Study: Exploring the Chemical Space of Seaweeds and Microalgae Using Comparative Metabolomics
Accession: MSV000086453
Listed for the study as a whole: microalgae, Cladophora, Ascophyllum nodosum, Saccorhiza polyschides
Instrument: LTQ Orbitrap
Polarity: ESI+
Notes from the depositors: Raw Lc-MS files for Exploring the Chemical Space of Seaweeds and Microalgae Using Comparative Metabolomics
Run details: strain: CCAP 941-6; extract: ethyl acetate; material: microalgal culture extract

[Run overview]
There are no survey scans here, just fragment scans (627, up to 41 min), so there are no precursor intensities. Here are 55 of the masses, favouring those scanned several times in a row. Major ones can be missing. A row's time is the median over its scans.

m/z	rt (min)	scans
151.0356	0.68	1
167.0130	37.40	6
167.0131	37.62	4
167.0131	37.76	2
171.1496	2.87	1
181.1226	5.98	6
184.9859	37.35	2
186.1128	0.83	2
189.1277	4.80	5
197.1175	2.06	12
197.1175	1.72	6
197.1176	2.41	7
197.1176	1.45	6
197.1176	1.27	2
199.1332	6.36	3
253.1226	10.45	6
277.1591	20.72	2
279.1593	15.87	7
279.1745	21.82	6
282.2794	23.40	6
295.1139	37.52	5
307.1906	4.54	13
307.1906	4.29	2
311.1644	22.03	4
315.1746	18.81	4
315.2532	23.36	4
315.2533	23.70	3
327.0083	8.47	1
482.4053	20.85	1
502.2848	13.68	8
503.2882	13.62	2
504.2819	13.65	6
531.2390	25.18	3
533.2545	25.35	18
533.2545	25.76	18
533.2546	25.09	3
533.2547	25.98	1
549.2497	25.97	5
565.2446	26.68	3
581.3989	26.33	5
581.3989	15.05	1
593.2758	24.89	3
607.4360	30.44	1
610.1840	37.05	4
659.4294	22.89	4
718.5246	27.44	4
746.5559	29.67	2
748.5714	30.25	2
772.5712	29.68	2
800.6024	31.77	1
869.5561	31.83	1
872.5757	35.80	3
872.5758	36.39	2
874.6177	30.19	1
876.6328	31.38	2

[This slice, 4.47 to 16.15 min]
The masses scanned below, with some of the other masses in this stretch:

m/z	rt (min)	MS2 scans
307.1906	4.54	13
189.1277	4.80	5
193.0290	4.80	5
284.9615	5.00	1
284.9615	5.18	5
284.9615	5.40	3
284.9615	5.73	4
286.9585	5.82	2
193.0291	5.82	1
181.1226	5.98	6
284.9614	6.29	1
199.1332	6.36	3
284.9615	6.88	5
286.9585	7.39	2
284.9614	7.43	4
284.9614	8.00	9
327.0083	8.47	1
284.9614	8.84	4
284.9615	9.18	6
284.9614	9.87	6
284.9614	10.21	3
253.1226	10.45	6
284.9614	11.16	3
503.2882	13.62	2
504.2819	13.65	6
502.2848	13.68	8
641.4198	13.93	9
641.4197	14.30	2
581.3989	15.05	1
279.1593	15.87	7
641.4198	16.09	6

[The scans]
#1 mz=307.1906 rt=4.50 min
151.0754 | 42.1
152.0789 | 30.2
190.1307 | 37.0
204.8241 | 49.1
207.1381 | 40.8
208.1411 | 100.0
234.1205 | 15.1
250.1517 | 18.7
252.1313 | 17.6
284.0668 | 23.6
Ion formula C18H27O4+; adduct and structure open. A better scan would help confirm this. Some main peaks are unassigned, so the spectrum may be mixed.

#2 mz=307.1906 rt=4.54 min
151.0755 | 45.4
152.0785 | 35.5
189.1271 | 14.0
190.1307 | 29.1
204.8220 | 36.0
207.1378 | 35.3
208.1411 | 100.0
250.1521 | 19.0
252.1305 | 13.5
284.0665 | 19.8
Ion formula C18H27O4+; adduct and structure open. A better scan would help confirm this. Some main peaks are unassigned, so the spectrum may be mixed.

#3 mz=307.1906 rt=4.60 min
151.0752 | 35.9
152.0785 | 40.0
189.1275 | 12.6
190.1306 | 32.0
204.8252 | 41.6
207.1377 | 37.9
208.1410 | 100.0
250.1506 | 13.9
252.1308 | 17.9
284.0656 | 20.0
Ion formula C18H27O4+; adduct and structure open. A better scan would help confirm this. Some main peaks are unassigned, so the spectrum may be mixed.

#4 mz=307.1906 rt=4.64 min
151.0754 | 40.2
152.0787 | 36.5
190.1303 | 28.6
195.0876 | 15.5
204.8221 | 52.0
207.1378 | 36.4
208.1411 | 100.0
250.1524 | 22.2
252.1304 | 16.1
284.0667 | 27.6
Ion formula C18H27O4+; adduct and structure open. A better scan would help confirm this. Some main peaks are unassigned, so the spectrum may be mixed.

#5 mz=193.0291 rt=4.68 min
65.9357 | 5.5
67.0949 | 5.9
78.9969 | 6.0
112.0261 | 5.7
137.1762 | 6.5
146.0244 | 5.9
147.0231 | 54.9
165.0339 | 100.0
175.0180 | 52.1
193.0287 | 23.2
Losses from the precursor: H2O to 175.0180, CO to 165.0339, CH2O2 to 147.0231.

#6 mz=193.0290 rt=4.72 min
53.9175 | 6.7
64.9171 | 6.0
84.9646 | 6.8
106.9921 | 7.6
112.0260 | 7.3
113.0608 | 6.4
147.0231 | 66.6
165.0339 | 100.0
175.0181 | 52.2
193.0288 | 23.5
Losses from the precursor: H2O to 175.0181, CO to 165.0339, CH2O2 to 147.0231.

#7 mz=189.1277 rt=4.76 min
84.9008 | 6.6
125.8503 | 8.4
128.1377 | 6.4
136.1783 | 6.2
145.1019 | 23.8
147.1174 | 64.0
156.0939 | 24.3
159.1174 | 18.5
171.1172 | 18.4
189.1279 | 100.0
Ion formula C13H17O+; adduct and structure open. A better scan would help confirm this. (p = 0.98).
Annotated peaks:
  189.1279 C13H17O+ precursor
  171.1172 C13H15+ (loss of H2O)
  159.1174 C12H15+ (loss of CH2O)
  156.0939 C12H12+•
  147.1174 C11H15+ (loss of C2H2O)
  145.1019 C11H13+ (loss of C2H4O)

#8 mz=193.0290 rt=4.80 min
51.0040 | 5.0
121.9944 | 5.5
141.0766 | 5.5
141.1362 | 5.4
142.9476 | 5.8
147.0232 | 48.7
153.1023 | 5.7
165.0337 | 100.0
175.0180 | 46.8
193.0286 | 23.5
Losses from the precursor: H2O to 175.0180, CO to 165.0337, CH2O2 to 147.0232.

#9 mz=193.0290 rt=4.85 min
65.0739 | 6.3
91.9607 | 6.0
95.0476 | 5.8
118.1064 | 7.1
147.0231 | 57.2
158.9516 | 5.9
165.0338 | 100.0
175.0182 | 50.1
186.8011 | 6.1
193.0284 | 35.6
Losses from the precursor: H2O to 175.0182, CO to 165.0338, CH2O2 to 147.0231.

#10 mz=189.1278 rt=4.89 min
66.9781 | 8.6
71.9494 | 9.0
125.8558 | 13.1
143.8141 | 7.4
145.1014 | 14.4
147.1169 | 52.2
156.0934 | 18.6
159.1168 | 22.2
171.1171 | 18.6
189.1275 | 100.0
Ion formula C13H17O+; adduct and structure open. A better scan would help confirm this. (p = 0.98).
Annotated peaks:
  189.1275 C13H17O+ precursor
  171.1171 C13H15+ (loss of H2O)
  159.1168 C12H15+ (loss of CH2O)
  156.0934 C12H12+•
  147.1169 C11H15+ (loss of C2H2O)
  145.1014 C11H13+ (loss of C2H4O)

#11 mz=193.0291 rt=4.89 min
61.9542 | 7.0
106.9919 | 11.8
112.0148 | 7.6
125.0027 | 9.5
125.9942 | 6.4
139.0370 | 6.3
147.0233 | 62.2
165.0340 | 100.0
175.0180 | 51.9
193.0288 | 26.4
Losses from the precursor: H2O to 175.0180, CO to 165.0340, CH2O2 to 147.0233.

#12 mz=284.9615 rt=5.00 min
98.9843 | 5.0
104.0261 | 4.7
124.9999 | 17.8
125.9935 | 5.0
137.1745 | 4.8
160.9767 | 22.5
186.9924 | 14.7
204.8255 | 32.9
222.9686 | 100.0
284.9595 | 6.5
Likely Tris(2-chloroethyl) phosphate, O=P(OCCCl)(OCCCl)OCCCl (C6H12Cl3O4P, [M+H]+). A better scan would help confirm this. (p = 0.84).
Structure candidates for C6H12Cl3O4P [M+H]+, most likely first:
  0.84 Tris(2-chloroethyl) phosphate, O=P(OCCCl)(OCCCl)OCCCl
  0.16 none of these

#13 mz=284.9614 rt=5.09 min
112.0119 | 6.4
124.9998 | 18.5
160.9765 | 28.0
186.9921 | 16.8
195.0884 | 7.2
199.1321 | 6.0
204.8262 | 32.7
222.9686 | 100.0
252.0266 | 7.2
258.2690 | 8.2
Likely Tris(2-chloroethyl) phosphate, O=P(OCCCl)(OCCCl)OCCCl (C6H12Cl3O4P, [M+H]+). (p = 0.85). Class: Organic phosphoric acids and derivatives. A better scan would help confirm this.
Structure candidates for C6H12Cl3O4P [M+H]+, most likely first:
  0.85 Tris(2-chloroethyl) phosphate, O=P(OCCCl)(OCCCl)OCCCl
  0.15 none of these

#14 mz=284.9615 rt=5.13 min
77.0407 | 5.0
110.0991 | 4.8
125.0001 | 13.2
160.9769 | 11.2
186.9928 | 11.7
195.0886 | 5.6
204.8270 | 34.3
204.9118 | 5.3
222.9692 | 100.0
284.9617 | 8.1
Ion formula C6H13Cl3O4P+; adduct and structure open. A better scan would help confirm this.

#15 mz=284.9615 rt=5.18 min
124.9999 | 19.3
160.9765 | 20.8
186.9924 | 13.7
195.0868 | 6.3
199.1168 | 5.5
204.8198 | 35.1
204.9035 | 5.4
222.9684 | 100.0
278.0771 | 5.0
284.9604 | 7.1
Likely Tris(2-chloroethyl) phosphate, O=P(OCCCl)(OCCCl)OCCCl (C6H12Cl3O4P, [M+H]+). A better scan would help confirm this. (p = 0.85).
Structure candidates for C6H12Cl3O4P [M+H]+, most likely first:
  0.85 Tris(2-chloroethyl) phosphate, O=P(OCCCl)(OCCCl)OCCCl
  0.15 none of these

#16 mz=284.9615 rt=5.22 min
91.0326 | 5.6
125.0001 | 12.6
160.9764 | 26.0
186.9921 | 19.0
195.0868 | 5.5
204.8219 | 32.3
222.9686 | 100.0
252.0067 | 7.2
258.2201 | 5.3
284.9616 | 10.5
Tentatively Tris(2-chloroethyl) phosphate, O=P(OCCCl)(OCCCl)OCCCl (C6H12Cl3O4P, [M+H]+). (p = 0.65). Class: Organic phosphoric acids and derivatives. A better scan would help confirm this.
Structure candidates for C6H12Cl3O4P [M+H]+, most likely first:
  0.65 Tris(2-chloroethyl) phosphate, O=P(OCCCl)(OCCCl)OCCCl
  0.03 2-[bis(2-chloroethoxy)phosphoryl]ethyl hypochlorite, O=P(CCOCl)(OCCCl)OCCCl
  0.32 none of these

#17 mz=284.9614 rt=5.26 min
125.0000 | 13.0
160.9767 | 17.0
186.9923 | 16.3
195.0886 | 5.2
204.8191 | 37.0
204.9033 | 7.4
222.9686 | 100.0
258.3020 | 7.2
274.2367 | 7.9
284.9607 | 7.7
Likely Tris(2-chloroethyl) phosphate, O=P(OCCCl)(OCCCl)OCCCl (C6H12Cl3O4P, [M+H]+). (p = 0.87). Class: Organic phosphoric acids and derivatives. A better scan would help confirm this.
Structure candidates for C6H12Cl3O4P [M+H]+, most likely first:
  0.87 Tris(2-chloroethyl) phosphate, O=P(OCCCl)(OCCCl)OCCCl
  0.13 none of these

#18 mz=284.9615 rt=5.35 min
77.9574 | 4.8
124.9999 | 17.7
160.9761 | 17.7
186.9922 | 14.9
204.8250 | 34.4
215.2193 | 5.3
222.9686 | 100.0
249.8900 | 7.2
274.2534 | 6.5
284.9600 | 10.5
Likely Tris(2-chloroethyl) phosphate, O=P(OCCCl)(OCCCl)OCCCl (C6H12Cl3O4P, [M+H]+). (p = 0.85). Class: Organic phosphoric acids and derivatives. A better scan would help confirm this.
Structure candidates for C6H12Cl3O4P [M+H]+, most likely first:
  0.85 Tris(2-chloroethyl) phosphate, O=P(OCCCl)(OCCCl)OCCCl
  0.15 none of these

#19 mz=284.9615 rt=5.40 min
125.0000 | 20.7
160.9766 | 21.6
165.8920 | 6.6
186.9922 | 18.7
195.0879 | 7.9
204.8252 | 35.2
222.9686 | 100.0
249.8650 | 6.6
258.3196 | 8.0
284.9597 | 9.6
Likely Tris(2-chloroethyl) phosphate, O=P(OCCCl)(OCCCl)OCCCl (C6H12Cl3O4P, [M+H]+). A better scan would help confirm this. (p = 0.84).
Structure candidates for C6H12Cl3O4P [M+H]+, most likely first:
  0.84 Tris(2-chloroethyl) phosphate, O=P(OCCCl)(OCCCl)OCCCl
  0.16 none of these

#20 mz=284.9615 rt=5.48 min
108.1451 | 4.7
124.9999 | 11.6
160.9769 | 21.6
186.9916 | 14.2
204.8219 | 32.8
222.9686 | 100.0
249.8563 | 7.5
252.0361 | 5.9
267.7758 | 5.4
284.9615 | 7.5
Likely Tris(2-chloroethyl) phosphate, O=P(OCCCl)(OCCCl)OCCCl (C6H12Cl3O4P, [M+H]+). (p = 0.89). Class: Organic phosphoric acids and derivatives. A better scan would help confirm this.
Structure candidates for C6H12Cl3O4P [M+H]+, most likely first:
  0.89 Tris(2-chloroethyl) phosphate, O=P(OCCCl)(OCCCl)OCCCl
  0.11 none of these

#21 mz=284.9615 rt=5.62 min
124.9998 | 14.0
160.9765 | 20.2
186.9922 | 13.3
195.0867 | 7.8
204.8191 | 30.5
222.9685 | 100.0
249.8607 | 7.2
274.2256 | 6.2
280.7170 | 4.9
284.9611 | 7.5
Likely Tris(2-chloroethyl) phosphate, O=P(OCCCl)(OCCCl)OCCCl (C6H12Cl3O4P, [M+H]+). A better scan would help confirm this. (p = 0.84).
Structure candidates for C6H12Cl3O4P [M+H]+, most likely first:
  0.84 Tris(2-chloroethyl) phosphate, O=P(OCCCl)(OCCCl)OCCCl
  0.16 none of these

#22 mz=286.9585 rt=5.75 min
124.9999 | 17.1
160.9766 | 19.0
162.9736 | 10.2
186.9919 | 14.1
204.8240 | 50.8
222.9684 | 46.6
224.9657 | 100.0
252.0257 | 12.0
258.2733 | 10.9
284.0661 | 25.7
Likely inorganic or metal-containing ion. (p = 0.80)

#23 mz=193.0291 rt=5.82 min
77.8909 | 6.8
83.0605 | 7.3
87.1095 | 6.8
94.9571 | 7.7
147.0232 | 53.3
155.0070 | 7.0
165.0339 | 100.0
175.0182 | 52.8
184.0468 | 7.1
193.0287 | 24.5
Losses from the precursor: H2O to 175.0182, CO to 165.0339, CH2O2 to 147.0232. Low-mass fragments fit 83.0605 C4H7N2+.

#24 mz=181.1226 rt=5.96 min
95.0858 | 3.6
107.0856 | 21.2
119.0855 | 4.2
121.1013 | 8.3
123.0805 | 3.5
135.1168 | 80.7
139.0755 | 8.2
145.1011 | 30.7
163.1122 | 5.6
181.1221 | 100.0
Likely Dihydroactinidiolide, CC1(C)CCCC2(C)OC(=O)C=C12 (C11H16O2, [M+H]+). (p = 0.80). Class: Benzofurans.
Structure candidates for C11H16O2 [M+H]+, most likely first:
  0.80 Dihydroactinidiolide, CC1(C)CCCC2(C)OC(=O)C=C12
  0.20 none of these
Annotated peaks:
  181.1221 C11H17O2+ precursor
  163.1122 C11H15O+ (loss of H2O)
  145.1011 C11H13+ (loss of 2 H2O)
  139.0755 C8H11O2+ (loss of C3H6)
  135.1168 C10H15+ (loss of CH2O2)
  123.0805 C8H11O+ (loss of C3H6O)
  121.1013 C9H13+ (loss of C2H4O2)
  119.0855 C9H11+ (loss of C2H6O2)
  107.0856 C8H11+ (loss of C3H6O2)
  95.0858 C7H11+ (loss of C4H6O2)

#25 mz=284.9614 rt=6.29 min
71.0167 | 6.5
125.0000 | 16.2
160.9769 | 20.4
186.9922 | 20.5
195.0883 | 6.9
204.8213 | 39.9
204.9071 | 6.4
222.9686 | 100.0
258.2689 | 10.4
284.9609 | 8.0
Likely Tris(2-chloroethyl) phosphate, O=P(OCCCl)(OCCCl)OCCCl (C6H12Cl3O4P, [M+H]+). (p = 0.89). Class: Organic phosphoric acids and derivatives. A better scan would help confirm this.
Structure candidates for C6H12Cl3O4P [M+H]+, most likely first:
  0.89 Tris(2-chloroethyl) phosphate, O=P(OCCCl)(OCCCl)OCCCl
  0.11 none of these

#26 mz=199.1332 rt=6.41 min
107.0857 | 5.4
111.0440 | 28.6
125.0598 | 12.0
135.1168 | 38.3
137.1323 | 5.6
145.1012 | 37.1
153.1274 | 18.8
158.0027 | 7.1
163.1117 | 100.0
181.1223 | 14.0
Ion formula C11H19O3+; adduct and structure open. (p = 1.00).
Annotated peaks:
  181.1223 C11H17O2+ (loss of H2O)
  163.1117 C11H15O+ (loss of 2 H2O)
  153.1274 C10H17O+ (loss of CH2O2)
  145.1012 C11H13+ (loss of 3 H2O)
  137.1323 C10H17+ (loss of CH2O3)
  135.1168 C10H15+ (loss of CH2O2 + H2O)
  125.0598 C7H9O2+ (loss of C4H10O)
  111.0440 C6H7O2+ (loss of C5H12O)
  107.0857 C8H11+ (loss of C3H8O3)

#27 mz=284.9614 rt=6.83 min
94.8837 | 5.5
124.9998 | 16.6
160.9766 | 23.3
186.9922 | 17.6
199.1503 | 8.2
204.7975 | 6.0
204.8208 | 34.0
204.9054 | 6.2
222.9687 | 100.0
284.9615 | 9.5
Likely Tris(2-chloroethyl) phosphate, O=P(OCCCl)(OCCCl)OCCCl (C6H12Cl3O4P, [M+H]+). (p = 0.85). Class: Organic phosphoric acids and derivatives. A better scan would help confirm this.
Structure candidates for C6H12Cl3O4P [M+H]+, most likely first:
  0.85 Tris(2-chloroethyl) phosphate, O=P(OCCCl)(OCCCl)OCCCl
  0.15 none of these

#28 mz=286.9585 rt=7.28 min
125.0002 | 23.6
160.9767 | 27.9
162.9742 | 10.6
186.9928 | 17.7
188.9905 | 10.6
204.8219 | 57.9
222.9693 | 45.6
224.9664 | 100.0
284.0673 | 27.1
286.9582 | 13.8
Likely inorganic or metal-containing ion. (p = 0.80)

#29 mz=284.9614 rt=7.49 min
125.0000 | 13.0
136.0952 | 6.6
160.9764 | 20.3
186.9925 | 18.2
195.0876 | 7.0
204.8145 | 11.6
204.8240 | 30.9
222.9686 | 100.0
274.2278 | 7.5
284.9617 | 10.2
Tentatively Tris(2-chloroethyl) phosphate, O=P(OCCCl)(OCCCl)OCCCl (C6H12Cl3O4P, [M+H]+). (p = 0.66). Class: Organic phosphoric acids and derivatives. A better scan would help confirm this.
Structure candidates for C6H12Cl3O4P [M+H]+, most likely first:
  0.66 Tris(2-chloroethyl) phosphate, O=P(OCCCl)(OCCCl)OCCCl
  0.34 none of these

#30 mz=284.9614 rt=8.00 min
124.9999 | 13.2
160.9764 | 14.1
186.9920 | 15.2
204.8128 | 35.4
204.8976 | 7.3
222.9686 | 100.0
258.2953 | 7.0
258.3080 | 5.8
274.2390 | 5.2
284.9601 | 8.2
Tentatively Tris(2-chloroethyl) phosphate, O=P(OCCCl)(OCCCl)OCCCl (C6H12Cl3O4P, [M+H]+). (p = 0.58). Class: Organic phosphoric acids and derivatives.
Structure candidates for C6H12Cl3O4P [M+H]+, most likely first:
  0.58 Tris(2-chloroethyl) phosphate, O=P(OCCCl)(OCCCl)OCCCl
  0.42 none of these

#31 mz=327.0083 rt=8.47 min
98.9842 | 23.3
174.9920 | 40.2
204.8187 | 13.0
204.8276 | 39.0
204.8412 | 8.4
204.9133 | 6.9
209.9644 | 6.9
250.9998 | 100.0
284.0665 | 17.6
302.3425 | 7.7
[M+H]+ of C9H18Cl3O4P; a weak lead is Tris(1-chloro-2-propyl)phosphate, CC(CCl)OP(=O)(OC(C)CCl)OC(C)CCl or something close to it. (p = 0.51).
Structure candidates for C9H18Cl3O4P [M+H]+, most likely first:
  0.36 Tris(1-chloro-2-propyl)phosphate, CC(CCl)OP(=O)(OC(C)CCl)OC(C)CCl
  0.04 Tris(2-chloropropyl) phosphate, CC(Cl)COP(=O)(OCC(C)Cl)OCC(C)Cl
  0.04 1-chloropropan-2-yl bis(3-chloropropyl) phosphate, CC(CCl)OP(=O)(OCCCCl)OCCCCl
  0.56 none of these

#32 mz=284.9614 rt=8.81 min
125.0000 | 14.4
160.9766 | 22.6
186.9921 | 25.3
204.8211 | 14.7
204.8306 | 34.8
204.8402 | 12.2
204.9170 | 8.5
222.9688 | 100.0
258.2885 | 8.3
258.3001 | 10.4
Likely Tris(2-chloroethyl) phosphate, O=P(OCCCl)(OCCCl)OCCCl (C6H12Cl3O4P, [M+H]+). (p = 0.85). Class: Organic phosphoric acids and derivatives. A better scan would help confirm this.
Structure candidates for C6H12Cl3O4P [M+H]+, most likely first:
  0.85 Tris(2-chloroethyl) phosphate, O=P(OCCCl)(OCCCl)OCCCl
  0.15 none of these

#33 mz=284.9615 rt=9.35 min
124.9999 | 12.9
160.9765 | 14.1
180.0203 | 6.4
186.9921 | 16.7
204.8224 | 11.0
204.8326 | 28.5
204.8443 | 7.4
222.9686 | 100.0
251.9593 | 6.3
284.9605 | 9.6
Likely Tris(2-chloroethyl) phosphate, O=P(OCCCl)(OCCCl)OCCCl (C6H12Cl3O4P, [M+H]+). A better scan would help confirm this. (p = 0.85).
Structure candidates for C6H12Cl3O4P [M+H]+, most likely first:
  0.85 Tris(2-chloroethyl) phosphate, O=P(OCCCl)(OCCCl)OCCCl
  0.15 none of these

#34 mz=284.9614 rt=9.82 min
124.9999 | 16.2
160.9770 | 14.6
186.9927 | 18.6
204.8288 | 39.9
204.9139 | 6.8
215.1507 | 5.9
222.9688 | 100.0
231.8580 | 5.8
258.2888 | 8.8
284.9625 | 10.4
Likely Tris(2-chloroethyl) phosphate, O=P(OCCCl)(OCCCl)OCCCl (C6H12Cl3O4P, [M+H]+). A better scan would help confirm this. (p = 0.85).
Structure candidates for C6H12Cl3O4P [M+H]+, most likely first:
  0.85 Tris(2-chloroethyl) phosphate, O=P(OCCCl)(OCCCl)OCCCl
  0.15 none of these

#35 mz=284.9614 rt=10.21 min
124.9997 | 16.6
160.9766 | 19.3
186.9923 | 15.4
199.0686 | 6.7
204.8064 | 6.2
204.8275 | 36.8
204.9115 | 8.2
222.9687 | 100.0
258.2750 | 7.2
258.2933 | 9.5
Likely Tris(2-chloroethyl) phosphate, O=P(OCCCl)(OCCCl)OCCCl (C6H12Cl3O4P, [M+H]+). (p = 0.85). Class: Organic phosphoric acids and derivatives. A better scan would help confirm this.
Structure candidates for C6H12Cl3O4P [M+H]+, most likely first:
  0.85 Tris(2-chloroethyl) phosphate, O=P(OCCCl)(OCCCl)OCCCl
  0.15 none of these

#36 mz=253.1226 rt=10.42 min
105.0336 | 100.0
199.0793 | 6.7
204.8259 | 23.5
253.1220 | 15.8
Tentative composition C17H17O2+. A better scan would help confirm this. (p = 0.81).
Annotated peaks:
  253.1220 C17H17O2+ precursor
  105.0336 C7H5O+ (loss of C10H12O)

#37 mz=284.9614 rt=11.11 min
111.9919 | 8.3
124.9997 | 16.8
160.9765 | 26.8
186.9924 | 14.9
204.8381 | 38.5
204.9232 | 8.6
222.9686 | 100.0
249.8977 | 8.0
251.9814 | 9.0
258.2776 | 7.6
Likely Tris(2-chloroethyl) phosphate, O=P(OCCCl)(OCCCl)OCCCl (C6H12Cl3O4P, [M+H]+). (p = 0.81). Class: Organic phosphoric acids and derivatives. A better scan would help confirm this.
Structure candidates for C6H12Cl3O4P [M+H]+, most likely first:
  0.81 Tris(2-chloroethyl) phosphate, O=P(OCCCl)(OCCCl)OCCCl
  0.19 none of these

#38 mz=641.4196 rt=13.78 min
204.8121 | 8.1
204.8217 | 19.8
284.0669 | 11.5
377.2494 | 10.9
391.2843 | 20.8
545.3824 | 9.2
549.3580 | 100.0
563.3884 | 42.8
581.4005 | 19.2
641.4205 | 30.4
Tentative composition C42H57O5+. (p = 0.51).
Annotated peaks:
  641.4205 C42H57O5+ precursor
  581.4005 C40H53O3+ (loss of C2H4O2)
  563.3884 C40H51O2+ (loss of C2H6O3)
  549.3580 C35H49O5+ (loss of C7H8)
  391.2843 C24H39O4+

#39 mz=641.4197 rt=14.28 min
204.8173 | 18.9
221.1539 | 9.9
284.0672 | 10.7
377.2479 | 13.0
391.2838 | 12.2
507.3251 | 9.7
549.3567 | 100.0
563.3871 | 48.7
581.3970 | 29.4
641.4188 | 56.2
Tentative composition C42H57O5+. (p = 0.51).
Annotated peaks:
  641.4188 C42H57O5+ precursor
  563.3871 C40H51O2+ (loss of C2H6O3)
  549.3567 C35H49O5+ (loss of C7H8)
  507.3251 C36H43O2+ (loss of C6H14O3)
  391.2838 C24H39O4+
  377.2479 C26H33O2+
  221.1539 C14H21O2+

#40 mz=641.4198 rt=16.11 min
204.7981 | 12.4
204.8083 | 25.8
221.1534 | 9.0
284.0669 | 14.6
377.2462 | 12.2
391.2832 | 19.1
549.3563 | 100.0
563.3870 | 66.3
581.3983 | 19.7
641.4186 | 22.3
Tentative composition C42H57O5+. (p = 0.51).
Annotated peaks:
  641.4186 C42H57O5+ precursor
  581.3983 C40H53O3+ (loss of C2H4O2)
  563.3870 C40H51O2+ (loss of C2H6O3)
  549.3563 C35H49O5+ (loss of C7H8)
  391.2832 C24H39O4+
  221.1534 C14H21O2+

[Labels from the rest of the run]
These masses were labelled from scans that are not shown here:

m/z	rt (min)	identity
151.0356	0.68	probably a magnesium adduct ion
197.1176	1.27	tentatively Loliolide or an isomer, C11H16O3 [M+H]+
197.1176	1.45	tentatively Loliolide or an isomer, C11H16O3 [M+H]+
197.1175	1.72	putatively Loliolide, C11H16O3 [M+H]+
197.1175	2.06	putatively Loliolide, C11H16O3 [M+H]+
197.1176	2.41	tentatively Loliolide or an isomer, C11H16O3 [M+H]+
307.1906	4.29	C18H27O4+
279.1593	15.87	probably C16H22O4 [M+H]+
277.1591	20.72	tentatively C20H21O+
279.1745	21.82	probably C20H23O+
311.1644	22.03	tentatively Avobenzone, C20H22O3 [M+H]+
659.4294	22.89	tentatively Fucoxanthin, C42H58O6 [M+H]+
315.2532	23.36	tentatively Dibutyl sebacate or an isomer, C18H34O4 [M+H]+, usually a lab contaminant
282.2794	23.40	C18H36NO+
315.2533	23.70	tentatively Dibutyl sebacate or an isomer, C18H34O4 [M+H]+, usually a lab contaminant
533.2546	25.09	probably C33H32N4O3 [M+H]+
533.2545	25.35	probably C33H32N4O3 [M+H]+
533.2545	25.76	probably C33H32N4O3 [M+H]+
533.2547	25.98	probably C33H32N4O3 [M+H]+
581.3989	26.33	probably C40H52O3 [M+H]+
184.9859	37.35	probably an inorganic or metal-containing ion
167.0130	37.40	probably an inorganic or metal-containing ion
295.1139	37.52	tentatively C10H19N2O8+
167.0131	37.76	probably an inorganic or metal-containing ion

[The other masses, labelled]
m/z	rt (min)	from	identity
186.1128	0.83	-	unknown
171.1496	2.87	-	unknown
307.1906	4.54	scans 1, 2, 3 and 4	probably C18H27O4+ (the spectrum may be mixed)
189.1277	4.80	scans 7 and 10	probably C13H17O+
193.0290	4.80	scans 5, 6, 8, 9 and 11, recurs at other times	unknown (perhaps background, or a peak's tail)
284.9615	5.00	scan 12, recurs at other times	likely Tris(2-chloroethyl) phosphate, C6H12Cl3O4P [M+H]+, usually a lab contaminant (perhaps background, or a peak's tail)
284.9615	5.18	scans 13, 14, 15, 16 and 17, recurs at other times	likely Tris(2-chloroethyl) phosphate, C6H12Cl3O4P [M+H]+, usually a lab contaminant (perhaps background, or a peak's tail)
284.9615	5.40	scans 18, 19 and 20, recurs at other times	likely Tris(2-chloroethyl) phosphate, C6H12Cl3O4P [M+H]+, usually a lab contaminant (perhaps background, or a peak's tail)
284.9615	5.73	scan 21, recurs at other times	likely Tris(2-chloroethyl) phosphate, C6H12Cl3O4P [M+H]+, usually a lab contaminant (perhaps background, or a peak's tail)
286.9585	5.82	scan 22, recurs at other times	probably an inorganic or metal-containing ion (perhaps background, or a peak's tail)
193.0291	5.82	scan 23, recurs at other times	unknown (perhaps background, or a peak's tail)
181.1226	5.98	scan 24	likely Dihydroactinidiolide, C11H16O2 [M+H]+
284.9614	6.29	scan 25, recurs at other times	likely Tris(2-chloroethyl) phosphate, C6H12Cl3O4P [M+H]+, usually a lab contaminant (perhaps background, or a peak's tail)
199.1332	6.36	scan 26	C11H19O3+
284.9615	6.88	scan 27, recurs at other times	likely Tris(2-chloroethyl) phosphate, C6H12Cl3O4P [M+H]+, usually a lab contaminant (perhaps background, or a peak's tail)
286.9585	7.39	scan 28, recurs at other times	probably an inorganic or metal-containing ion (perhaps background, or a peak's tail)
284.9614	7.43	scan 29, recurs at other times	tentatively Tris(2-chloroethyl) phosphate, C6H12Cl3O4P [M+H]+, usually a lab contaminant (perhaps background, or a peak's tail)
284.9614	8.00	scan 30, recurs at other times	tentatively Tris(2-chloroethyl) phosphate, C6H12Cl3O4P [M+H]+, usually a lab contaminant (perhaps background, or a peak's tail)
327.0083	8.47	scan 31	tentatively Tris(1-chloro-2-propyl)phosphate or an isomer, C9H18Cl3O4P [M+H]+, usually a lab contaminant
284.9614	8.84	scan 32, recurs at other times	likely Tris(2-chloroethyl) phosphate, C6H12Cl3O4P [M+H]+, usually a lab contaminant (perhaps background, or a peak's tail)
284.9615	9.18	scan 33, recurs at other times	likely Tris(2-chloroethyl) phosphate, C6H12Cl3O4P [M+H]+, usually a lab contaminant (perhaps background, or a peak's tail)
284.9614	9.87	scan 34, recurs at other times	likely Tris(2-chloroethyl) phosphate, C6H12Cl3O4P [M+H]+, usually a lab contaminant (perhaps background, or a peak's tail)
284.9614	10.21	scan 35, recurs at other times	likely Tris(2-chloroethyl) phosphate, C6H12Cl3O4P [M+H]+, usually a lab contaminant (perhaps background, or a peak's tail)
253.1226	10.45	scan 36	tentatively C17H17O2+
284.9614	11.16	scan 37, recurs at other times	likely Tris(2-chloroethyl) phosphate, C6H12Cl3O4P [M+H]+, usually a lab contaminant (perhaps background, or a peak's tail)
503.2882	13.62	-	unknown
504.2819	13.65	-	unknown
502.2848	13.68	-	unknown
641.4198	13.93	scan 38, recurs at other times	tentatively C42H57O5+ (perhaps background, or a peak's tail)
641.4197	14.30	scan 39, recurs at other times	tentatively C42H57O5+ (perhaps background, or a peak's tail)
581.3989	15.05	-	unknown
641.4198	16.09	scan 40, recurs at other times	tentatively C42H57O5+ (perhaps background, or a peak's tail)
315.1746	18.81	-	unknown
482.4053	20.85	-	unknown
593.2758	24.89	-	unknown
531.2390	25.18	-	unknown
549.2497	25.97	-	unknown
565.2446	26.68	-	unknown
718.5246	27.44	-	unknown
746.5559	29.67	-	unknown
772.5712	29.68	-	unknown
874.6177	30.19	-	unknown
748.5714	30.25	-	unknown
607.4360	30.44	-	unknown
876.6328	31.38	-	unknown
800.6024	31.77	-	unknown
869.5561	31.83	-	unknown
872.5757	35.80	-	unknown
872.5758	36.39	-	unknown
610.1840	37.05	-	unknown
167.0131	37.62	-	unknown